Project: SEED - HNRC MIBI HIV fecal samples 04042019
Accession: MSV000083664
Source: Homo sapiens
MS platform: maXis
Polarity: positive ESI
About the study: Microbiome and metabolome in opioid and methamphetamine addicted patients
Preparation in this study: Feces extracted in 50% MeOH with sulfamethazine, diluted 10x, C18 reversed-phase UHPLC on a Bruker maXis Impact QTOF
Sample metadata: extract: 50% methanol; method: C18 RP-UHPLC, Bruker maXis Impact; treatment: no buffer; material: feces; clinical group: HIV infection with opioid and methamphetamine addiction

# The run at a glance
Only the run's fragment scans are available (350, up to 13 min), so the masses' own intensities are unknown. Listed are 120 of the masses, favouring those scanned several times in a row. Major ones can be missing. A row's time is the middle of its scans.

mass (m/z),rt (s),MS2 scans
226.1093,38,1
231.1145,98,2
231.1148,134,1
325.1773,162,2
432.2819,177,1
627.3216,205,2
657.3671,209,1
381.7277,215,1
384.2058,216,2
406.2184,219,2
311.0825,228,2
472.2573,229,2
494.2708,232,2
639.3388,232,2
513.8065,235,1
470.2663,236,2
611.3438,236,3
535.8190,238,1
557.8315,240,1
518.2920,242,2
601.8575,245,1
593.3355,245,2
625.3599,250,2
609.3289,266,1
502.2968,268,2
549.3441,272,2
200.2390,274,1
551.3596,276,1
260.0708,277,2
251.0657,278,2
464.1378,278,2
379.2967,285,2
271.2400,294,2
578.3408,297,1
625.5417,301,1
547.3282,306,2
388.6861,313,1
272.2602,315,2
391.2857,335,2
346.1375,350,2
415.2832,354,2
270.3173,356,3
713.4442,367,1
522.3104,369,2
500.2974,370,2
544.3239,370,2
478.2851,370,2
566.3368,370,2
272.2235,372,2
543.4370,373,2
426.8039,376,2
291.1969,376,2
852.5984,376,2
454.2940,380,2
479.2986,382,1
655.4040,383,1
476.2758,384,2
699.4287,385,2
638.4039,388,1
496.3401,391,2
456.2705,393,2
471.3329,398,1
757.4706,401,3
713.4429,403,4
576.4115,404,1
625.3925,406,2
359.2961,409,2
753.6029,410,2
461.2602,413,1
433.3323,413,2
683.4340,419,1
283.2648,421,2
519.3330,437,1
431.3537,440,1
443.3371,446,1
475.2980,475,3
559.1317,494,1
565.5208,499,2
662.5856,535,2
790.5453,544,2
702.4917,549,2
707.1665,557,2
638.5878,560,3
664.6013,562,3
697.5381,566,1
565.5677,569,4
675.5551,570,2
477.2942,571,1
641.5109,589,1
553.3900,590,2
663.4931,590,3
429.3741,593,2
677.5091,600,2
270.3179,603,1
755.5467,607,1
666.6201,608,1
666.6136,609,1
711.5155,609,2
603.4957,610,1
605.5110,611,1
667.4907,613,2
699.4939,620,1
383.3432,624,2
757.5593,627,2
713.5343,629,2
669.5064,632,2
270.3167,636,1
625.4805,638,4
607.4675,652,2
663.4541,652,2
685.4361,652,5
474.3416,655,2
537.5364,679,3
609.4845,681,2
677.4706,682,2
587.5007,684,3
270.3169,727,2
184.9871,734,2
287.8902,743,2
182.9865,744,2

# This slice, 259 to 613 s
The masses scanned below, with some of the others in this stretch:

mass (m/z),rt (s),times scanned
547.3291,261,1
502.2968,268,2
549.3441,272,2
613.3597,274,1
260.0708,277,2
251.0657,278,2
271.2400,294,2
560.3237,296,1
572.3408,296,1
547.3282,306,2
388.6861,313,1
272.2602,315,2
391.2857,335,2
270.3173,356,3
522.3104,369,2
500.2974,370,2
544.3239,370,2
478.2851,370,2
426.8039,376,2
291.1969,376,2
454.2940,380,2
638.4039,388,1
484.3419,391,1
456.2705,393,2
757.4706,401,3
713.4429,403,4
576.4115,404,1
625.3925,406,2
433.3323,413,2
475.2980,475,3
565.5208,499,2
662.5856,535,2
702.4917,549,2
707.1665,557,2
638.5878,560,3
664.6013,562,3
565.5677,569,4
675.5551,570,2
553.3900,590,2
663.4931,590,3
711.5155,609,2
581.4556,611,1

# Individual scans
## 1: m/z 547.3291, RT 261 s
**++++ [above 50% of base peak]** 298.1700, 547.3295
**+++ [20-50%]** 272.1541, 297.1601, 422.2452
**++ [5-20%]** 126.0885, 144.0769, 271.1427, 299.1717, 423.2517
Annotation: Ion C32H43N4O4+, likely [M+H]+ of C32H42N4O4; structure open. A better scan would help confirm this.
Peaks:
  144.0769: C5H10N3O2+
  271.1427: C11H19N4O4+
  422.2452: C25H32N3O3+
  547.3295: C32H43N4O4+ (precursor)

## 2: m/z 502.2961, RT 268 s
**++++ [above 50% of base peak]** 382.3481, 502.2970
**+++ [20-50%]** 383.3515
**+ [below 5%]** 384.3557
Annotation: Tentative composition C27H45NNaO4S+. Class: Steroids and steroid derivatives. This ion alone may not settle the call.
Peaks:
  382.3481: C25H45NNa+
  502.2970: C27H45NNaO4S+ (precursor)

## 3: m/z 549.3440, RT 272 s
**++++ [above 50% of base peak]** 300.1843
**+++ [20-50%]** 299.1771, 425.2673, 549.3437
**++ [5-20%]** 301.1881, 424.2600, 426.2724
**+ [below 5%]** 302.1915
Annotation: Ion C32H45N4O4+, likely [M+H]+ of C32H44N4O4; structure open. Class: Tetrapyrroles and derivatives. A better scan would help confirm this.
Peaks:
  299.1771: C18H23N2O2+
  424.2600: C25H34N3O3+
  549.3437: C32H45N4O4+ (precursor)

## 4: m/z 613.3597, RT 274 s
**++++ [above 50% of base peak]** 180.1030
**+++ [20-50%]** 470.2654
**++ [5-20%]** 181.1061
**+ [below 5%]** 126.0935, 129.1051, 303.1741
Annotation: Ion C33H49N4O7+, likely [M+H]+ of C33H48N4O7; structure open. Class: Tetrapyrroles and derivatives.
Peaks:
  180.1030: C10H14NO2+
  470.2654: C26H36N3O5+

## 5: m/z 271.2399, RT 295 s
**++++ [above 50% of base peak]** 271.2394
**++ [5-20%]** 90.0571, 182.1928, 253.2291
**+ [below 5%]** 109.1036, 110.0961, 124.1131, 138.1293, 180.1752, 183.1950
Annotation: Tentative composition C15H31N2O2+. A better scan would help confirm this.
Peaks:
  90.0571: C3H8NO2+
  110.0961: C7H12N+
  124.1131: C8H14N+
  138.1293: C9H16N+
  180.1752: C12H22N+
  182.1928: C12H24N+
  253.2291: C15H29N2O+
  271.2394: C15H31N2O2+ (precursor)
Ranked candidates for C15H30N2O2 [M+H]+:
  0.15 2-[dodecanimidoyl(methyl)amino]acetic acid, CCCCCCCCCCCC(=N)N(C)CC(=O)O
  0.85 something else

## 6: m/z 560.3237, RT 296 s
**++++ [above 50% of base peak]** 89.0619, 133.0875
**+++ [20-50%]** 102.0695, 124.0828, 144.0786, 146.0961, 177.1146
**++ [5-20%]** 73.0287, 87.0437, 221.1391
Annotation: Fragments with one fitting formula: 89.0619 C4H9O2+, 87.0437 C4H7O2+, 73.0287 C3H5O2+. Possible markers: 89.0619 (polyethylene glycol unit).

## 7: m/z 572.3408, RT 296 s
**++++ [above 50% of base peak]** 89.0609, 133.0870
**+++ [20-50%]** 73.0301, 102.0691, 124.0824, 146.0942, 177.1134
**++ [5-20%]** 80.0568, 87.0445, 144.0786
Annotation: Fragments with one fitting formula: 89.0609 C4H9O2+, 87.0445 C4H7O2+, 73.0301 C3H5O2+. Possible markers: 89.0609 (polyethylene glycol unit).

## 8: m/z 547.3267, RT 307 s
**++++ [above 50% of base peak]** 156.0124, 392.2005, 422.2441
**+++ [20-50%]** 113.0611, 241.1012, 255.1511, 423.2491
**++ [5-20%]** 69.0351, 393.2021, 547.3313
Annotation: Ion C32H43N4O4+, likely [M+H]+ of C32H42N4O4; structure open. Class: Tetrapyrroles and derivatives. A better scan would help confirm this.
Peaks:
  69.0351: C4H5O+
  113.0611: C6H9O2+
  255.1511: C16H19N2O+
  392.2005: C23H26N3O3+
  422.2441: C25H32N3O3+
  547.3313: C32H43N4O4+ (precursor)

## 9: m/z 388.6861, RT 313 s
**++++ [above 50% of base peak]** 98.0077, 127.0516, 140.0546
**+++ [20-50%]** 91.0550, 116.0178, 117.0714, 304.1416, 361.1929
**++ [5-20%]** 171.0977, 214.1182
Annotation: Fragments with one fitting formula: 117.0714 C9H9+, 91.0550 C7H7+. Possible markers: 91.0550 (benzyl or tropylium).

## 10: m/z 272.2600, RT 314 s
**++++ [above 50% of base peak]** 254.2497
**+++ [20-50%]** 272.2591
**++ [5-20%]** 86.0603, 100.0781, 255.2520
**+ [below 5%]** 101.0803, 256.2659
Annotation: Ion C16H34NO2+, likely [M+H]+ of C16H33NO2; structure open.
Peaks:
  86.0603: C4H8NO+
  254.2497: C16H32NO+
  272.2591: C16H34NO2+ (precursor)
Ranked candidates for C16H33NO2 [M+H]+:
  0.11 CCCCCCCCCCCCN1CCOC(O)C1 (in silico)
  0.89 something else

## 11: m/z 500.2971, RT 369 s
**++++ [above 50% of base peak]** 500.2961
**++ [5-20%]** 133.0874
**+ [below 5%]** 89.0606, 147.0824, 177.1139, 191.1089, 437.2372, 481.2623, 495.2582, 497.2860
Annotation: Fragments with one fitting formula: 89.0606 C4H9O2+. Possible markers: 89.0606 (polyethylene glycol unit).

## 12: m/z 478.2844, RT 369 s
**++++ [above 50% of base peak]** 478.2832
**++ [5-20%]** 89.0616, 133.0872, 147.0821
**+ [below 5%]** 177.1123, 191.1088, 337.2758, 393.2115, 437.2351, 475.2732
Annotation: Formula candidates: C26H40NO7+, score 0.12. Fragments with one fitting formula: 89.0616 C4H9O2+. Possible markers: 89.0616 (polyethylene glycol unit).

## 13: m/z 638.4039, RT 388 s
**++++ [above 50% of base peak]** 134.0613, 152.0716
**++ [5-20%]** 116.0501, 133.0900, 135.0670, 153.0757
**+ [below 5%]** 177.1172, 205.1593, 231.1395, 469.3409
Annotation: Ion C38H56NO7+, likely [M+H]+ of C38H55NO7; structure open. Class: Prenol lipids.
Peaks:
  116.0501: C8H6N+
  134.0613: C8H8NO+
  152.0716: C8H10NO2+
  205.1593: C14H21O+
  231.1395: C15H19O2+
Ranked candidates for C38H55NO7 [M+H]+:
  0.44 CNc1ccccc1C(=O)OC1CC2(C)C(O)CC3(C)C(C(=O)CC4C5(C)CCC(O)C(C)(CO)C5CCC43C)C2CC1(C)C=O
  0.18 CNc1ccccc1C(=O)OC1CC2(C)C(O)CC3(C)C4(C)CCC5C(C)(CO)C(O)CCC5(C)C4CC4OC43C2CC1(C)C=O
  0.38 something else

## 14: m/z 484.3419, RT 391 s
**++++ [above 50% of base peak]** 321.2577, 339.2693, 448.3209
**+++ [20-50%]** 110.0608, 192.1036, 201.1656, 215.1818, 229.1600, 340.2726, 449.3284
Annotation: Ion C30H46NO4+, likely [M+H]+ of C30H45NO4; structure open. Class: Steroids and steroid derivatives.
Peaks:
  110.0608: C6H8NO+
  192.1036: C11H14NO2+
  201.1656: C15H21+
  215.1818: C16H23+
  229.1600: C16H21O+
  321.2577: C24H33+
  339.2693: C24H35O+
Ranked candidates for C30H45NO4 [M+H]+:
  0.13 CC(CCC(=O)Nc1ccccc1O)C1CCC2C3CCC4CC(O)CCC4(C)C3CC(O)C12C (in silico)
  0.87 something else

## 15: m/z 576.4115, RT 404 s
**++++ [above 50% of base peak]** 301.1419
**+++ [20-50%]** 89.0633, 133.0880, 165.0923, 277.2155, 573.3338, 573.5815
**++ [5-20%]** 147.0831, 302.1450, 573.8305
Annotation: Ion formula C30H58NO9+; adduct and structure open. Class: Benzene and substituted derivatives.
Peaks:
  133.0880: C6H13O3+
  147.0831: C10H11O+
  165.0923: C10H13O2+

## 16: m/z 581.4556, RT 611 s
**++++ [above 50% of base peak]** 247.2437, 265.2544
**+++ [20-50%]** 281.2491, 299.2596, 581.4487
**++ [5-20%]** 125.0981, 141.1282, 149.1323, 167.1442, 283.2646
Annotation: Ion C36H62NaO4+, likely [M+Na]+ of C36H62O4; structure open. Class: Fatty Acyls. A better scan would help confirm this.
Peaks:
  125.0981: C8H13O+
  141.1282: C9H17O+
  167.1442: C11H19O+
  283.2646: C18H35O2+
  299.2596: C18H35O3+
Ranked candidates for C36H62O4 [M+Na]+:
  0.18 FAHFA 18:2/18:2, CCCCCC=CCC=CCCCCCCCC(=O)OC(C=CCC=CCCCCC)CCCCCCC(=O)O
  0.09 CCCCCC=CCC=CCCCCCCCC(=O)OC(C=CC=CCCCCCCCC(=O)O)CCCCC
  0.73 something else

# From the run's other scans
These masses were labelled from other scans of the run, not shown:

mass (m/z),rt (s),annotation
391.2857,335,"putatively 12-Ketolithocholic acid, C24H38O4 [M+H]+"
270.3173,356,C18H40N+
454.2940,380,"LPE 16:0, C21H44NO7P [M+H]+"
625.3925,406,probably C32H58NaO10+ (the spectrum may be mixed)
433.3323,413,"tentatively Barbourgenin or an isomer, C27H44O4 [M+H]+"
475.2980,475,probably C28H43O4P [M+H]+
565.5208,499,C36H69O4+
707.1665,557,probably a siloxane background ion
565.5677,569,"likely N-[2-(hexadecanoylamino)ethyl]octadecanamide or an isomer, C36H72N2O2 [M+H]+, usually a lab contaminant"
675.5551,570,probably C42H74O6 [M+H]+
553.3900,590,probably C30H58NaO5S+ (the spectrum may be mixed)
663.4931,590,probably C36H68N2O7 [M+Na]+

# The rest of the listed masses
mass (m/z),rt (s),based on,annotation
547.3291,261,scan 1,probably C32H42N4O4 [M+H]+
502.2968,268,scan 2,tentatively C27H45NNaO4S+
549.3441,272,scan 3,probably C32H44N4O4 [M+H]+
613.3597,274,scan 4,probably C33H48N4O7 [M+H]+
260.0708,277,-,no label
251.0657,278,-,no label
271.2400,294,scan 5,tentatively C15H31N2O2+
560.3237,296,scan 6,no label
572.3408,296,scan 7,no label
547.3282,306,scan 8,probably C32H42N4O4 [M+H]+
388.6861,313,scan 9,no label
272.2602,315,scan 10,probably C16H33NO2 [M+H]+
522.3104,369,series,"probably a PEG-type polymer or detergent, in a series 44.026 Da apart in neutral mass"
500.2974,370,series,"probably a PEG-type polymer or detergent, in a series 44.026 Da apart in neutral mass"
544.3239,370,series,"probably a PEG-type polymer or detergent, in a series 44.026 Da apart in neutral mass"
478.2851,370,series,"probably a PEG-type polymer or detergent, in a series 44.026 Da apart in neutral mass"
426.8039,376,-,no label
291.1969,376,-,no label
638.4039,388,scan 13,probably C38H55NO7 [M+H]+
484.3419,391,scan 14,probably C30H45NO4 [M+H]+
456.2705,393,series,"probably a PEG-type polymer or detergent, in a series 44.026 Da apart in neutral mass"
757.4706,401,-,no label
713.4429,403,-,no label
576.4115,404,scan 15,C30H58NO9+
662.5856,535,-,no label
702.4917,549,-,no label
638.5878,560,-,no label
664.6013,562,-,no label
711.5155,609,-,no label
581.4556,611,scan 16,probably C36H62O4 [M+Na]+